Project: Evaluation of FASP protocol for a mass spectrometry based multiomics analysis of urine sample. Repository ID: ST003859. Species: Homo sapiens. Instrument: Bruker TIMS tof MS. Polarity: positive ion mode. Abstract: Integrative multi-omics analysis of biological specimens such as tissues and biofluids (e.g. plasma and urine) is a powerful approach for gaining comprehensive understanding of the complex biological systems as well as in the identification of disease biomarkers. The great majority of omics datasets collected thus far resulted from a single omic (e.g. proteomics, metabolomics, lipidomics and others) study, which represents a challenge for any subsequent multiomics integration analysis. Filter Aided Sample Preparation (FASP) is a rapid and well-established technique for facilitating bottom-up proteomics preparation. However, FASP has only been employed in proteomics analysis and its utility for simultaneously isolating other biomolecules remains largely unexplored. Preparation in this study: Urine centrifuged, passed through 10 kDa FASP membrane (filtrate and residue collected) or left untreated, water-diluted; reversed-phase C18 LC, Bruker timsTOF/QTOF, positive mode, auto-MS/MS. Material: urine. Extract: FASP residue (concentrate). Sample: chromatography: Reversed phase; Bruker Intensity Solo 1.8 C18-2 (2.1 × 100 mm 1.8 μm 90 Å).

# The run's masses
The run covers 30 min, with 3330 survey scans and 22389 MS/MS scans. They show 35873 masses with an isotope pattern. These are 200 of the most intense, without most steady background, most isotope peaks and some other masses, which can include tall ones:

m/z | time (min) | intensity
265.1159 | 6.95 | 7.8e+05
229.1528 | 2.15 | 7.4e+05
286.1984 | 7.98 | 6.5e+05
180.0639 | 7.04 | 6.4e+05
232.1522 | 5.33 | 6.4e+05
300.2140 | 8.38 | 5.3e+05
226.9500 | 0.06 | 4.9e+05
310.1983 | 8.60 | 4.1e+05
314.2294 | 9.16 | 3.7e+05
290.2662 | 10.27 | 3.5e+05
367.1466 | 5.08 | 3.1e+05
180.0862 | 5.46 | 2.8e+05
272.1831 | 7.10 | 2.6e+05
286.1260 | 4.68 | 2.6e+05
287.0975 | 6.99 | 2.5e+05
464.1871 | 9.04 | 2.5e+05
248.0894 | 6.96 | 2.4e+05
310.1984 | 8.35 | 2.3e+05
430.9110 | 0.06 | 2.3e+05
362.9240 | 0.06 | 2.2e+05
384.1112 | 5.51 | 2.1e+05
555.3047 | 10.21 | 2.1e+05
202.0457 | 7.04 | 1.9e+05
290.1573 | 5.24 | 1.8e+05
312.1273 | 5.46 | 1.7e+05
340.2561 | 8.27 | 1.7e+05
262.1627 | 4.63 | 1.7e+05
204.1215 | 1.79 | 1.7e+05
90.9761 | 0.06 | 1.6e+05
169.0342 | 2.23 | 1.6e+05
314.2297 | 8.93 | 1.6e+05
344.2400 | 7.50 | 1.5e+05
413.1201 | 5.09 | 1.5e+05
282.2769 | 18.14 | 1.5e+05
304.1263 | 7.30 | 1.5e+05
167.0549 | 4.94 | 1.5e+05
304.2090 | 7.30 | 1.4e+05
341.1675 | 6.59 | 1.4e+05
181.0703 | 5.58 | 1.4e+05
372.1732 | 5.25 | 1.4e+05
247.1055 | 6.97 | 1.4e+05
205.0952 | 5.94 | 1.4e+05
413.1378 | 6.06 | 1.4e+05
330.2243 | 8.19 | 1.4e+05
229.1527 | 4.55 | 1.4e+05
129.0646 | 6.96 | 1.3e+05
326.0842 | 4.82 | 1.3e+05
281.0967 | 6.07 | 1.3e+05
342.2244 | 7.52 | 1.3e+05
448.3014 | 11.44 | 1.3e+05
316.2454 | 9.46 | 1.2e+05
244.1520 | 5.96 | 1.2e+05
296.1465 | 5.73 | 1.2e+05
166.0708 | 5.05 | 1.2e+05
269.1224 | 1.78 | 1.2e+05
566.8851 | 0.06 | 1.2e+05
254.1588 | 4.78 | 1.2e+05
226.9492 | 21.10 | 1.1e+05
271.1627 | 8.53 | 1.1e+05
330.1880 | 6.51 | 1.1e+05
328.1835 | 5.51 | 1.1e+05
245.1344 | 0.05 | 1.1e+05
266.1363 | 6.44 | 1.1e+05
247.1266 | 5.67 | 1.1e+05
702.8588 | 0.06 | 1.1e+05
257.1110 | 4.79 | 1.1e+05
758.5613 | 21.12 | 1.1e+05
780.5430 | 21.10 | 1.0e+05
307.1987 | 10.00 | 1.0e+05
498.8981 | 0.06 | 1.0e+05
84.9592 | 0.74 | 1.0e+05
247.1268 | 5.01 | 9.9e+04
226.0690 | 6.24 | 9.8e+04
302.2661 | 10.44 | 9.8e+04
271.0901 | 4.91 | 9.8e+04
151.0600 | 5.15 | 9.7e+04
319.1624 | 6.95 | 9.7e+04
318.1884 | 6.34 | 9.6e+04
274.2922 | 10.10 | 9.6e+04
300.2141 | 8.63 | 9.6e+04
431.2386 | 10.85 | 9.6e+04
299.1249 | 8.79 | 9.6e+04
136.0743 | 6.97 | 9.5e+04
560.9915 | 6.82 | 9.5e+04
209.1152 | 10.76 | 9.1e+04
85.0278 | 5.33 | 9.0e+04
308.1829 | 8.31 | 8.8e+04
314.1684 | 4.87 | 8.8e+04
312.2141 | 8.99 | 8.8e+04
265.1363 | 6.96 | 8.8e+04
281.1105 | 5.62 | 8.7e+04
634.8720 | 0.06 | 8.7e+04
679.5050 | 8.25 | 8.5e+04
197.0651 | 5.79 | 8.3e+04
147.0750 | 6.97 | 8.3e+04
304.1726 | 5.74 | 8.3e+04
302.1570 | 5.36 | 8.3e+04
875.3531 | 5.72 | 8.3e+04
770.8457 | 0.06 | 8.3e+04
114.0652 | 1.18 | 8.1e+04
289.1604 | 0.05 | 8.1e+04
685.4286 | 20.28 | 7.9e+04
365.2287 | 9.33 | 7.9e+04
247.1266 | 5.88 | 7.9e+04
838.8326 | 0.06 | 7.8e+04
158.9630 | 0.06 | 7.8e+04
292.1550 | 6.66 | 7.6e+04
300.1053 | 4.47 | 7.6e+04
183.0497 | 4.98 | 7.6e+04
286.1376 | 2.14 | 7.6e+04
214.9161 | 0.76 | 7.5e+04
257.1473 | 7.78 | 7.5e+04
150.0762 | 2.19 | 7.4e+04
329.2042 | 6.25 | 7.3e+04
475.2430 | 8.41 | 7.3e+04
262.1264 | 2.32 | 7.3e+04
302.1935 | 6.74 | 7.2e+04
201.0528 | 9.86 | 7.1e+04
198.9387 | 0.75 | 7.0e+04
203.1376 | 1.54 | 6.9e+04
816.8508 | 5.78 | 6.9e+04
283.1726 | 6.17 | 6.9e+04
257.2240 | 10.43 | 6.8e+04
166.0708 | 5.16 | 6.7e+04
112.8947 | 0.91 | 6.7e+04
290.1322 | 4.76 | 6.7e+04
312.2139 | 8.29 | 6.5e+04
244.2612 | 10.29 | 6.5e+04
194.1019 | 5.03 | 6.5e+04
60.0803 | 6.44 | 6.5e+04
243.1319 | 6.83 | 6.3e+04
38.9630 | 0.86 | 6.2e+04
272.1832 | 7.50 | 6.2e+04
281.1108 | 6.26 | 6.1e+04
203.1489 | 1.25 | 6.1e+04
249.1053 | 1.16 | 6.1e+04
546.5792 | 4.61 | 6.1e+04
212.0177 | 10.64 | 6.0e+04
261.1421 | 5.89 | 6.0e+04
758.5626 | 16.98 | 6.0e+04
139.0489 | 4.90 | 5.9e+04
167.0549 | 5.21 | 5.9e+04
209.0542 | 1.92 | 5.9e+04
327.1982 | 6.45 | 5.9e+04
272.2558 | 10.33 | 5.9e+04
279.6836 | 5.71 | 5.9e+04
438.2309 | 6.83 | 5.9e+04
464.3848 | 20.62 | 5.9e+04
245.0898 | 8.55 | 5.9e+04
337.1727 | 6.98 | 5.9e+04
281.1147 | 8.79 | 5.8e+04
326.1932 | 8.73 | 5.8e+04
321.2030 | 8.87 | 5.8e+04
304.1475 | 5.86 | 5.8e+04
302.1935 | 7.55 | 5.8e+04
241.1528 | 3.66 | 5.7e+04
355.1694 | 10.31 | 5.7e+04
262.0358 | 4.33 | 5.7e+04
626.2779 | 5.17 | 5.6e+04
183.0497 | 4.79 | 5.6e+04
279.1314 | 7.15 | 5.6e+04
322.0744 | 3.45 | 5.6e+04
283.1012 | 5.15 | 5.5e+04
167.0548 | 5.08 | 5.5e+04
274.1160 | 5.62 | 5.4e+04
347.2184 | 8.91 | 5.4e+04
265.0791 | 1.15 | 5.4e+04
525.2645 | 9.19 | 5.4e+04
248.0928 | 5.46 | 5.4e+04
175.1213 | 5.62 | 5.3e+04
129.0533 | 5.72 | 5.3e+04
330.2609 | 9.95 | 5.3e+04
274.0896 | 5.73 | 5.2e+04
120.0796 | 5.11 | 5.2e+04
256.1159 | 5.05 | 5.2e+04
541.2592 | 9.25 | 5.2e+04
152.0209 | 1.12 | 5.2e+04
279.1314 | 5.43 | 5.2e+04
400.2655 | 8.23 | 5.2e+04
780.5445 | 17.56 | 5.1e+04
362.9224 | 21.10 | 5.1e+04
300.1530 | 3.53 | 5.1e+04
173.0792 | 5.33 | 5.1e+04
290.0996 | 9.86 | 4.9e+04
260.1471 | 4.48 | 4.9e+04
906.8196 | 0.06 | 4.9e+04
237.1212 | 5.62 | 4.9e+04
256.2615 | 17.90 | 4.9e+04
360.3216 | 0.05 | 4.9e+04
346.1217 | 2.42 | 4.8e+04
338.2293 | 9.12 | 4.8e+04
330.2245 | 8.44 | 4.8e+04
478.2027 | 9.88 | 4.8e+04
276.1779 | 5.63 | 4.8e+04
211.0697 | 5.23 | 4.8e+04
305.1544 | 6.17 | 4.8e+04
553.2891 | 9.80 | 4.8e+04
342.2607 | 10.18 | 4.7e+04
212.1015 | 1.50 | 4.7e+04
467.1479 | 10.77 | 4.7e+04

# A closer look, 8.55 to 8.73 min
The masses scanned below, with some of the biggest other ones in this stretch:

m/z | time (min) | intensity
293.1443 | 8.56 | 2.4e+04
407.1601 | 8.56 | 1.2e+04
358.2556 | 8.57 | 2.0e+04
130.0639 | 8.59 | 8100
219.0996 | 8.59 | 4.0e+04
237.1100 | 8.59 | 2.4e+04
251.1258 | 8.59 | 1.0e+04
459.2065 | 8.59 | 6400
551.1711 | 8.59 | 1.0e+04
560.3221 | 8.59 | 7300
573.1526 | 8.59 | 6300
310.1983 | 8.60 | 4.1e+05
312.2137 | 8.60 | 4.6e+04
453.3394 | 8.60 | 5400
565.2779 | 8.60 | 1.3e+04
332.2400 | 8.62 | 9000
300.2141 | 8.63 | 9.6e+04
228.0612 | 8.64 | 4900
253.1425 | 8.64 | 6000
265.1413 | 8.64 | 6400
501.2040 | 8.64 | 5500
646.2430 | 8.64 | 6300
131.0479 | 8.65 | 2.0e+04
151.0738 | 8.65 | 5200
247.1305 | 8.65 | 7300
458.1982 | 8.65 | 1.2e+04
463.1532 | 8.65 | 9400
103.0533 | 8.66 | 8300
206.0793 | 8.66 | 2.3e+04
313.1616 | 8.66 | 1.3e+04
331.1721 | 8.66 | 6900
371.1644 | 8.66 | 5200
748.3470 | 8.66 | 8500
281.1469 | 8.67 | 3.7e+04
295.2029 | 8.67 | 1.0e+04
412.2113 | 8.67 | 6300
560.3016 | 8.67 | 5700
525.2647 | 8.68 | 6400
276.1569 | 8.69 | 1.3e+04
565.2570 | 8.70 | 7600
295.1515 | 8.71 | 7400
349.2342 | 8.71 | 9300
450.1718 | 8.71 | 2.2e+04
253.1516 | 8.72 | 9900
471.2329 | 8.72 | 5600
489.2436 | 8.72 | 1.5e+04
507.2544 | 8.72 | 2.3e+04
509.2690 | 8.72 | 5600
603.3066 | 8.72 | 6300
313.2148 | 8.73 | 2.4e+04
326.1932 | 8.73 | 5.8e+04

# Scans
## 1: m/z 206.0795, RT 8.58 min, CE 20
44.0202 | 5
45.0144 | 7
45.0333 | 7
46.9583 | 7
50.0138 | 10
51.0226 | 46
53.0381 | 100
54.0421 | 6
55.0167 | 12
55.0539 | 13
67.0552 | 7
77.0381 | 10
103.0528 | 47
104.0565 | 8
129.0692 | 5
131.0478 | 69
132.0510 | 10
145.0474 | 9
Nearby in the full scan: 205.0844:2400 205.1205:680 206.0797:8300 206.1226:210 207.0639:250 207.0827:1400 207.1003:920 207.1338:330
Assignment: The ion is C11H12NO3+.
Peaks:
- m/z 45.0333 C2H5O+
- m/z 51.0226 C4H3+
- m/z 53.0381 C4H5+
- m/z 55.0167 C3H3O+
- m/z 55.0539 C4H7+
- m/z 77.0381 C6H5+
- m/z 103.0528 C8H7+
- m/z 129.0692 C10H9+ loss of CH3NO3
- m/z 131.0478 C9H7O+ loss of C2H5NO2

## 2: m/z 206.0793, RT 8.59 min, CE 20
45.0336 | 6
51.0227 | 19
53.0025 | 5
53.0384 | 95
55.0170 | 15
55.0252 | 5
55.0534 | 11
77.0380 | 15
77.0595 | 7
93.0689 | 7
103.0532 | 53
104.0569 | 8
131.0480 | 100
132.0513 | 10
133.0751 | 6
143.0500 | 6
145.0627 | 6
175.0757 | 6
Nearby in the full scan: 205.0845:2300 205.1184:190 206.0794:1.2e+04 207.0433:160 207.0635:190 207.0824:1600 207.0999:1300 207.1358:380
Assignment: The ion is C11H12NO3+.
Peaks:
- m/z 45.0336 C2H5O+
- m/z 51.0227 C4H3+
- m/z 53.0025 C3HO+
- m/z 53.0384 C4H5+
- m/z 55.0170 C3H3O+
- m/z 55.0534 C4H7+
- m/z 77.0380 C6H5+
- m/z 93.0689 C7H9+
- m/z 103.0532 C8H7+
- m/z 131.0480 C9H7O+ loss of C2H5NO2

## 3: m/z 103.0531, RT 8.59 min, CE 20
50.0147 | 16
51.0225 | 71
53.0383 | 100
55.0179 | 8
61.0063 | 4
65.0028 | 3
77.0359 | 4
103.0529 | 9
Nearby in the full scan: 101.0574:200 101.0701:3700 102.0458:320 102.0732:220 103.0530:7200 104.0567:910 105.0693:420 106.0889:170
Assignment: Comes out with scan 1, whose fragments include this mass, so it may be a piece broken off in the ion source. Without that clue: Best ion formula, uncertain: C8H7+.
Peaks:
- m/z 50.0147 C4H2+•
- m/z 51.0225 C4H3+ loss of C4H4
- m/z 53.0383 C4H5+ loss of C4H2
- m/z 103.0529 precursor

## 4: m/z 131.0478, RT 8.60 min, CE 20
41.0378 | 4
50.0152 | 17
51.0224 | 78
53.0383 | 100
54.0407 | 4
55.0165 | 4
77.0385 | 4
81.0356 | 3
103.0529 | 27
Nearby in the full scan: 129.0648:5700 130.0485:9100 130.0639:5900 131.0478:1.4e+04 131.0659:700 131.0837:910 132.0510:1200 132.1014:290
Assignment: Comes out with scan 1, whose fragments include this mass, so it may be a piece broken off in the ion source. From this scan alone: The ion is C9H7O+. Possibly formed in the source.
Peaks:
- m/z 50.0152 C4H2+•
- m/z 51.0224 C4H3+ loss of C5H4O
- m/z 55.0165 C3H3O+ loss of C6H4
- m/z 77.0385 C6H5+ loss of C3H2O
- m/z 103.0529 C8H7+ loss of CO

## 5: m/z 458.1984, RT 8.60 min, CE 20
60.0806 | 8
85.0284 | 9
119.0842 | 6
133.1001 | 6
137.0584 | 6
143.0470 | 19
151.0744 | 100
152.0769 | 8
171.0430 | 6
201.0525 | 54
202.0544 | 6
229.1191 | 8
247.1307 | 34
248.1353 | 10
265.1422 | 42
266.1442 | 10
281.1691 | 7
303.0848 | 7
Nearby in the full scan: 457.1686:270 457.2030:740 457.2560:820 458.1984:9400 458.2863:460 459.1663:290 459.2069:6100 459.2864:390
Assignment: C21H32NO10+; most likely C21H28O10 as [M+NH4]+. No structure assigned. A better scan would help confirm this.
Possible structures for C21H28O10 [M+NH4]+ (probability):
- gamma-CEHC glucuronide, Cc1c(OC2OC(C(=O)O)C(O)C(O)C2O)cc2c(c1C)OC(C)(CCC(=O)O)CC2 11%
- something else 89%
Peaks:
- m/z 85.0284 C4H5O2+
- m/z 119.0842 C9H11+
- m/z 133.1001 C10H13+
- m/z 137.0584 C8H9O2+
- m/z 151.0744 C9H11O2+
- m/z 171.0430 C11H7O2+
- m/z 201.0525 C12H9O3+
- m/z 247.1307 C15H19O3+
- m/z 265.1422 C15H21O4+

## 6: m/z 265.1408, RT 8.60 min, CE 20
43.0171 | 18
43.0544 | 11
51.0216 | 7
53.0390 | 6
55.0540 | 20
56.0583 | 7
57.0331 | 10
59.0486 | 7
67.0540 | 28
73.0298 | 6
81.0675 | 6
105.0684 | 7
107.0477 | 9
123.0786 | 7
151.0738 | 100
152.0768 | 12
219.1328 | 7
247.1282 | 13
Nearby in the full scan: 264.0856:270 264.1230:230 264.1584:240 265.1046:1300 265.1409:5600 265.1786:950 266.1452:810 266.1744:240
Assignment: Elutes with scan 5, whose fragments include this mass, so it may be a piece formed before the scan. Without that clue: The ion is C15H21O4+.
Possible structures for C15H20O4 [M+H]+ (probability):
- Gamma-CEHC, Cc1c(O)cc2c(c1C)OC(C)(CCC(=O)O)CC2 31%
- Cc1cc(O)c(C)c2c1OC(C)(CCC(=O)O)CC2 10%
- something else 59%
Peaks:
- m/z 43.0171 C2H3O+
- m/z 43.0544 C3H7+
- m/z 51.0216 C4H3+
- m/z 53.0390 C4H5+
- m/z 55.0540 C4H7+
- m/z 57.0331 C3H5O+
- m/z 59.0486 C3H7O+
- m/z 67.0540 C5H7+
- m/z 105.0684 C8H9+
- m/z 107.0477 C7H7O+
- m/z 123.0786 C8H11O+
- m/z 151.0738 C9H11O2+

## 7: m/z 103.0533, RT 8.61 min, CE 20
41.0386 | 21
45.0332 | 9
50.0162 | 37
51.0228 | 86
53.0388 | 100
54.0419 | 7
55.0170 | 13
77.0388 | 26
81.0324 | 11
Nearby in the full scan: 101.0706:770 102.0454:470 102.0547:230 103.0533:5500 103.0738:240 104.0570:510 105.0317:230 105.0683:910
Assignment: Appears at about the same time as scan 1, which has this ion among its fragments, so it may be a piece formed before the scan. Going by this scan only: The ion is C8H7+. Possibly formed in the source.
Peaks:
- m/z 51.0228 C4H3+ loss of C4H4
- m/z 53.0388 C4H5+ loss of C4H2
- m/z 77.0388 C6H5+ loss of C2H2

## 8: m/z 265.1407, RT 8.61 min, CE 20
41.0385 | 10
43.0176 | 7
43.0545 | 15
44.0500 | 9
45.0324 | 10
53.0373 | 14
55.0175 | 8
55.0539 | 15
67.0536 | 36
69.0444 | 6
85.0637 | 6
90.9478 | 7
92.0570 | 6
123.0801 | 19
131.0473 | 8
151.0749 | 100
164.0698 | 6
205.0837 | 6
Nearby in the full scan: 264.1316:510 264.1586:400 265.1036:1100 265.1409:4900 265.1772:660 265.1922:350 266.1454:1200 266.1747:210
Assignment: Comes out with scan 5, whose fragments include this mass, so it may be a piece formed before the scan. From this scan alone: The ion is C15H21O4+.
Possible structures for C15H20O4 [M+H]+ (probability):
- Gamma-CEHC, Cc1c(O)cc2c(c1C)OC(C)(CCC(=O)O)CC2 18%
- Cc1cc(O)c(C)c2c1OC(C)(CCC(=O)O)CC2 9%
- something else 73%
Peaks:
- m/z 41.0385 C3H5+
- m/z 43.0176 C2H3O+
- m/z 43.0545 C3H7+
- m/z 45.0324 C2H5O+
- m/z 53.0373 C4H5+
- m/z 55.0175 C3H3O+
- m/z 55.0539 C4H7+
- m/z 67.0536 C5H7+
- m/z 85.0637 C5H9O+
- m/z 123.0801 C8H11O+
- m/z 131.0473 C9H7O+
- m/z 151.0749 C9H11O2+
- m/z 205.0837 C12H13O3+ loss of C3H8O

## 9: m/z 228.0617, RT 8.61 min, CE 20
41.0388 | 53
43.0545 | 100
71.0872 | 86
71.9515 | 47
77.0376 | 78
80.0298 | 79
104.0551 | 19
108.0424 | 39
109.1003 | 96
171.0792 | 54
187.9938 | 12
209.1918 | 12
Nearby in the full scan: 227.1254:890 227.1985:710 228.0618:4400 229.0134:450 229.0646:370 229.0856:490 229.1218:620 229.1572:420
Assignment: Best ion formula, uncertain: C11H11NNaO3+. Another ion of the same compound would help confirm this. Much of the strong signal is not assigned to this ion.

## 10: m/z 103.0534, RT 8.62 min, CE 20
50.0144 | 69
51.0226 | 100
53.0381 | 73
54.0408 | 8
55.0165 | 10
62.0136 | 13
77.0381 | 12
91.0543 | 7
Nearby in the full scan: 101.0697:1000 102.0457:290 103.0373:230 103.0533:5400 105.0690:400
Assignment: Comes out with scan 1, whose fragments include this mass, so it may be a piece formed before the scan. Without that clue: Best ion formula, uncertain: C8H7+.
Peaks:
- m/z 50.0144 C4H2+•
- m/z 51.0226 C4H3+ loss of C4H4
- m/z 53.0381 C4H5+ loss of C4H2
- m/z 77.0381 C6H5+ loss of C2H2

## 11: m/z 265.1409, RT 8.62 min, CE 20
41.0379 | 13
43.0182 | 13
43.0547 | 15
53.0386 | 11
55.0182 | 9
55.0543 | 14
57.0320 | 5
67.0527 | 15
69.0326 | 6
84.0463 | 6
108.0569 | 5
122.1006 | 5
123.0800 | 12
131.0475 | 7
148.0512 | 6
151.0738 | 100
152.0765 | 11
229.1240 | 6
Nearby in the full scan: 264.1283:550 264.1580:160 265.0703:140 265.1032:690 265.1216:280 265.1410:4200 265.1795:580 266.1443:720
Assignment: Elutes with scan 5, whose fragments include this mass, so it may be a piece formed before the scan. Without that clue: The ion is C15H21O4+.
Possible structures for C15H20O4 [M+H]+ (probability):
- Gamma-CEHC, Cc1c(O)cc2c(c1C)OC(C)(CCC(=O)O)CC2 31%
- Cc1cc(O)c(C)c2c1OC(C)(CCC(=O)O)CC2 6%
- something else 63%
Peaks:
- m/z 41.0379 C3H5+
- m/z 43.0182 C2H3O+
- m/z 43.0547 C3H7+
- m/z 53.0386 C4H5+
- m/z 55.0182 C3H3O+
- m/z 55.0543 C4H7+
- m/z 69.0326 C4H5O+
- m/z 123.0800 C8H11O+
- m/z 131.0475 C9H7O+
- m/z 151.0738 C9H11O2+

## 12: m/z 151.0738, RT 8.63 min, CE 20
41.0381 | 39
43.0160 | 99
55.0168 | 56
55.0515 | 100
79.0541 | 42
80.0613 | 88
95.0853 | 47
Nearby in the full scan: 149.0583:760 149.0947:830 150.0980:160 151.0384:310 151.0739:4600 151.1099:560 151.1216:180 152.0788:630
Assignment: Appears at about the same time as scan 5, whose fragments include this mass, so it may be a piece broken off in the ion source. Going by this scan only: The ion is C9H11O2+.
Peaks:
- m/z 41.0381 C3H5+
- m/z 55.0168 C3H3O+ loss of C6H8O
- m/z 79.0541 C6H7+ loss of C3H4O2
- m/z 95.0853 C7H11+ loss of C2O2

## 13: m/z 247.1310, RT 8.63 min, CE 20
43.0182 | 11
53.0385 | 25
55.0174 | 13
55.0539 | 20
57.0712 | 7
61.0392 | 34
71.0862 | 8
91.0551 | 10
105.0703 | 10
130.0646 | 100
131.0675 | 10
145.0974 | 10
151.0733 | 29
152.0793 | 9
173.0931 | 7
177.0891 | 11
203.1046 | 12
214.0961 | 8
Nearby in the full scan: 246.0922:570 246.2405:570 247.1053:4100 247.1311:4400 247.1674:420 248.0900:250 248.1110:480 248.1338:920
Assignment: Comes out with scan 5, which has this ion among its fragments, so it may be a piece formed before the scan. Without that clue: The ion is C15H19O3+. A better scan would help confirm this. Much of the strong signal is not assigned to this ion. The spectrum may be mixed.

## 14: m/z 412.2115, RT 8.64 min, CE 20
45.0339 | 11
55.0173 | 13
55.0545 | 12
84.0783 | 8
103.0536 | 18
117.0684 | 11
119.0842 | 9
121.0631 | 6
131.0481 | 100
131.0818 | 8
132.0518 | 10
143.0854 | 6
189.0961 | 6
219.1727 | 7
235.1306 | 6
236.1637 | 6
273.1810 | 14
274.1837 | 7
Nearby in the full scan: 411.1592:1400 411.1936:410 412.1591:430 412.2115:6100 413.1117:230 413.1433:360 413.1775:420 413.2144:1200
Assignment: By mass alone: 119.0842 C9H11+, 103.0536 C8H7+, 55.0173 C3H3O+.

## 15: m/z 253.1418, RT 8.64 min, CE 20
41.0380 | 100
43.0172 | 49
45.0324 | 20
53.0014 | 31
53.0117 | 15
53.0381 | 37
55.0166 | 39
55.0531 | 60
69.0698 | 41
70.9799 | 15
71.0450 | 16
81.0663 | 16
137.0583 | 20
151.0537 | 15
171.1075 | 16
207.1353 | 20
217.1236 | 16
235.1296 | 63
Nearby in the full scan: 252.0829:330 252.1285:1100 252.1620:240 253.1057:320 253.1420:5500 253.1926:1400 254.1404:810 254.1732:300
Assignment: By mass alone: 69.0698 C5H9+, 53.0381 C4H5+, 43.0172 C2H3O+, 41.0380 C3H5+.

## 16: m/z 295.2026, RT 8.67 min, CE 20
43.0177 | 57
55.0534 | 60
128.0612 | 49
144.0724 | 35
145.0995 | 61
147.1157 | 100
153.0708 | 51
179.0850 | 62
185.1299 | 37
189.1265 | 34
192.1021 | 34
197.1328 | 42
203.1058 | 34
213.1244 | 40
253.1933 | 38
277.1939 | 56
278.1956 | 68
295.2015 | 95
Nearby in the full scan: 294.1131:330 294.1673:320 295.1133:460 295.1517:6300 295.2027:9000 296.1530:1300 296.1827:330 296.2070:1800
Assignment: Losses from the precursor: H2O to 277.1939, C2H2O to 253.1933. By mass alone: 147.1157 C11H15+, 55.0534 C4H7+, 43.0177 C2H3O+.

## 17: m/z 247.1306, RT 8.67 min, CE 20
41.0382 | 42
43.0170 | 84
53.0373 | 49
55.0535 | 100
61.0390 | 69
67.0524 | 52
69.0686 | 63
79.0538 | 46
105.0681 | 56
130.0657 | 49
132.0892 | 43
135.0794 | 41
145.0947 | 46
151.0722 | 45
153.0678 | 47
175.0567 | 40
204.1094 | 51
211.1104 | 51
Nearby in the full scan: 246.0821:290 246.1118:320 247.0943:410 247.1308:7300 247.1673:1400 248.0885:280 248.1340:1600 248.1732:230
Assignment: Appears at about the same time as scan 5, which has this ion among its fragments, so it may be a piece broken off in the ion source. Without that clue: The ion is C15H19O3+. Much of the strong signal is not assigned to this ion.

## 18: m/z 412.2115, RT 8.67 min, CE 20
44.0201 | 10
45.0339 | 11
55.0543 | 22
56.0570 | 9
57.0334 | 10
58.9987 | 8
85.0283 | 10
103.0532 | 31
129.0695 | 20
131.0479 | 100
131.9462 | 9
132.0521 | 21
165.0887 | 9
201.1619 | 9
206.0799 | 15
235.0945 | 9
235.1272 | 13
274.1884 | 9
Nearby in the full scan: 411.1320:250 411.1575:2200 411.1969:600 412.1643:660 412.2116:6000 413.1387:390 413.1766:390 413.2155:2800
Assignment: By mass alone: 129.0695 C10H9+, 103.0532 C8H7+, 85.0283 C4H5O2+, 57.0334 C3H5O+, 55.0543 C4H7+.

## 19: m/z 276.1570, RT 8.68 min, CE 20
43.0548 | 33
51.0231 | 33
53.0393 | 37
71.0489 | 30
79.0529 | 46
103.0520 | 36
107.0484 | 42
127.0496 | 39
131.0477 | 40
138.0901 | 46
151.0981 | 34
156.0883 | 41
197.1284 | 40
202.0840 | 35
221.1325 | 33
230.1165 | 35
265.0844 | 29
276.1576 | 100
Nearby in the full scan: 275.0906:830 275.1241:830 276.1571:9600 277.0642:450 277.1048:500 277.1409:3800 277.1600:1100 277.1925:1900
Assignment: Best ion formula, uncertain: C16H22NO3+.
Possible structures for C16H21NO3 [M+H]+ (probability):
- rolipram, COc1ccc(C2CNC(=O)C2)cc1OC1CCCC1 7%
- CC(=O)c1cccc2cc(C(O)CNC(C)(C)C)oc12 3%
- something else 90%
Peaks:
- m/z 43.0548 C3H7+
- m/z 51.0231 C4H3+
- m/z 71.0489 C4H7O+
- m/z 79.0529 C6H7+
- m/z 107.0484 C7H7O+
- m/z 131.0477 C9H7O+
- m/z 138.0901 C8H12NO+
- m/z 151.0981 C9H13NO+•
- m/z 202.0840 C12H12NO2+ loss of C4H10O
- m/z 230.1165 C14H16NO2+ loss of C2H6O
- m/z 276.1576 precursor

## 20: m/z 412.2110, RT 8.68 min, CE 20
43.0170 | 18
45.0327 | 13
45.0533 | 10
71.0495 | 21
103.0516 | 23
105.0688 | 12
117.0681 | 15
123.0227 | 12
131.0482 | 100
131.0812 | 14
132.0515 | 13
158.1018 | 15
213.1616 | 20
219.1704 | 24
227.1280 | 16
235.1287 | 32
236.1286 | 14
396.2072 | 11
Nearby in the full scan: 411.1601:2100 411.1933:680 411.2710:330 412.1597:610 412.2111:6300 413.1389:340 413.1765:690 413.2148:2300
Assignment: By mass alone: 105.0688 C8H9+, 45.0327 C2H5O+, 43.0170 C2H3O+.

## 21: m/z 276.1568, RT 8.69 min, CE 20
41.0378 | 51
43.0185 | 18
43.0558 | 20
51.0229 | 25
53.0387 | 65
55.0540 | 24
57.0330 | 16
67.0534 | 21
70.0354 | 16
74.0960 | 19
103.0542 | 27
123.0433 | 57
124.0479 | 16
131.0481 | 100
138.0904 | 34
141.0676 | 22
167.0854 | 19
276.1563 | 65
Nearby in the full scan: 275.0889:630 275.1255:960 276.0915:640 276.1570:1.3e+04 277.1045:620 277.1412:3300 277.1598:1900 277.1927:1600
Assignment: The ion is C16H22NO3+.
Peaks:
- m/z 41.0378 C3H5+
- m/z 43.0185 C2H3O+
- m/z 51.0229 C4H3+
- m/z 53.0387 C4H5+
- m/z 55.0540 C4H7+
- m/z 57.0330 C3H5O+
- m/z 67.0534 C5H7+
- m/z 74.0960 C4H12N+
- m/z 103.0542 C8H7+
- m/z 123.0433 C7H7O2+
- m/z 131.0481 C9H7O+
- m/z 138.0904 C8H12NO+
- m/z 276.1563 precursor

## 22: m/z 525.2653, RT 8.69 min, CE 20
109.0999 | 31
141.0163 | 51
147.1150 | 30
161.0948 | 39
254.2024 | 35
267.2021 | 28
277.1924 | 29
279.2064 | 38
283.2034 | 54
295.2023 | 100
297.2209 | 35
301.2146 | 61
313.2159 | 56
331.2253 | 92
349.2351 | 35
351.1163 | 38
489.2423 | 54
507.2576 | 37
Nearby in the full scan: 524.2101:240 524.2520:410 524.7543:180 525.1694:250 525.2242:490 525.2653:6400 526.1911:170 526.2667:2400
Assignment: Best ion formula, uncertain: C27H41O10+.

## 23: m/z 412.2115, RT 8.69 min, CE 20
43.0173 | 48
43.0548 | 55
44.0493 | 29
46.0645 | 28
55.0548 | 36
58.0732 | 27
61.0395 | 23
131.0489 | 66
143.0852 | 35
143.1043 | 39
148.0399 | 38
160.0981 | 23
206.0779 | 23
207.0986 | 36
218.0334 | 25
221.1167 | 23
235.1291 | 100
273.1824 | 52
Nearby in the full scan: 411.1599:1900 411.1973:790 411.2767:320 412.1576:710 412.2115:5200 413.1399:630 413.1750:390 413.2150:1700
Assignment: By mass alone: 46.0645 C2H8N+, 44.0493 C2H6N+, 43.0173 C2H3O+.

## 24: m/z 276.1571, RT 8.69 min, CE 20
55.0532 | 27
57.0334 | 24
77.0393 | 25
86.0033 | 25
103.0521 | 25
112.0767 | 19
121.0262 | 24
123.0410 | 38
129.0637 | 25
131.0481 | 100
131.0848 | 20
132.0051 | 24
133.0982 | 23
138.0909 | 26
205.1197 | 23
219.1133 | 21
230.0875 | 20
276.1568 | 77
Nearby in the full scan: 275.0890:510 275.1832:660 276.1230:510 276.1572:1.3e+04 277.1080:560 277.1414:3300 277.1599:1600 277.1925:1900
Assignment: Best ion formula, uncertain: C16H22NO3+.

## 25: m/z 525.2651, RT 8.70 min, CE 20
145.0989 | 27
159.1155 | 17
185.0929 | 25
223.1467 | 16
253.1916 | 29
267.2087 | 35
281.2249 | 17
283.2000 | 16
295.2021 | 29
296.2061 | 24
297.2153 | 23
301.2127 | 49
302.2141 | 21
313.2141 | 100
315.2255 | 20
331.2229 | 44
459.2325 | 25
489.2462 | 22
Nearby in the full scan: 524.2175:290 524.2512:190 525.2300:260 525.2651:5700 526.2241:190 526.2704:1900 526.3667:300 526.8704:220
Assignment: Best ion formula, uncertain: C27H41O10+. Much of the strong signal is not assigned to this ion.

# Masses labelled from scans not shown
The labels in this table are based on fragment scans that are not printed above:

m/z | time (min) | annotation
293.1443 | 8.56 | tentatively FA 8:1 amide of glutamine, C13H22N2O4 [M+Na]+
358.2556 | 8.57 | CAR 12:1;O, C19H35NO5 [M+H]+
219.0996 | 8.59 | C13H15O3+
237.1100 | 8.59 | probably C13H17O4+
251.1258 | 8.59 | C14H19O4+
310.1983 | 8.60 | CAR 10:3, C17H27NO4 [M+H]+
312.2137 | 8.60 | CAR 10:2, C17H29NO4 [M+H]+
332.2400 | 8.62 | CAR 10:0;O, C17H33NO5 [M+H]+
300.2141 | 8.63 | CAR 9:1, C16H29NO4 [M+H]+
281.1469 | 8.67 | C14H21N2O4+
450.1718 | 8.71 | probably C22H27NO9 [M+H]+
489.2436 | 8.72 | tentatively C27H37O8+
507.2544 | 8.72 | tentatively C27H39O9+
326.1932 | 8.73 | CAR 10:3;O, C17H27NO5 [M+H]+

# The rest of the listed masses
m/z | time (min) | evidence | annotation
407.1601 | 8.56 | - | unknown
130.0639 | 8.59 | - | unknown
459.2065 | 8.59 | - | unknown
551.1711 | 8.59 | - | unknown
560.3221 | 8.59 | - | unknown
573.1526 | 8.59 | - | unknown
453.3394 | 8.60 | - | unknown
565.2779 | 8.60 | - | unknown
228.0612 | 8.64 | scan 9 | tentatively C11H11NNaO3+ (the spectrum may be mixed)
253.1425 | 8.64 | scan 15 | unknown
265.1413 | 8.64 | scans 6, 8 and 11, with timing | C15H21O4+, probably an in-source fragment of the molecule that gives 458.1982 (C21H28O10)
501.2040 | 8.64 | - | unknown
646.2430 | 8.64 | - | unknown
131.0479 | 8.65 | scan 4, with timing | C9H7O+, probably an in-source fragment of the molecule that gives 206.0793 (C11H12NO3+)
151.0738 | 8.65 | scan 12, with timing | C9H11O2+, probably an in-source fragment of the molecule that gives 458.1982 (C21H28O10)
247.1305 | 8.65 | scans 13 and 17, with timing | C15H19O3+, probably an in-source fragment of the molecule that gives 458.1982 (C21H28O10)
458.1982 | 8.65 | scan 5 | probably C21H28O10 [M+NH4]+
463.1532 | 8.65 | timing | probably [M+Na]+ of the molecule that gives 458.1982 (C21H28O10)
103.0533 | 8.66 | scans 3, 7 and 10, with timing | C8H7+, probably an in-source fragment of the molecule that gives 206.0793 (C11H12NO3+)
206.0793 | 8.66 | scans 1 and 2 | C11H12NO3+
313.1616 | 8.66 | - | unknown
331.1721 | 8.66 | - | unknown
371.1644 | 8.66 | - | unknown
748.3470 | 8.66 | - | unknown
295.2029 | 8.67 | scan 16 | unknown
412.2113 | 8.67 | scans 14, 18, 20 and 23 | unknown
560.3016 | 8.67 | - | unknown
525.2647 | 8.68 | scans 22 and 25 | tentatively C27H41O10+
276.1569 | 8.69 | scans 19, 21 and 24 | tentatively C16H22NO3+
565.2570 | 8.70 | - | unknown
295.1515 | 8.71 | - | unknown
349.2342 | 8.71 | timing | probably an in-source fragment of the molecule that gives 525.2647 (tentatively C27H41O10+)
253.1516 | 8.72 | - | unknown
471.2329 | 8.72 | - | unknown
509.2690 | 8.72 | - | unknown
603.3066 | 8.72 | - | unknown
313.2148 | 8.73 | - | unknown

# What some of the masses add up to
- At 8.65 min, 5 masses probably come from one molecule, C21H28O10: 458.1982 [M+NH4]+, 463.1532 [M+Na]+, 151.0738 fragment, 247.1305 fragment and 265.1413 fragment.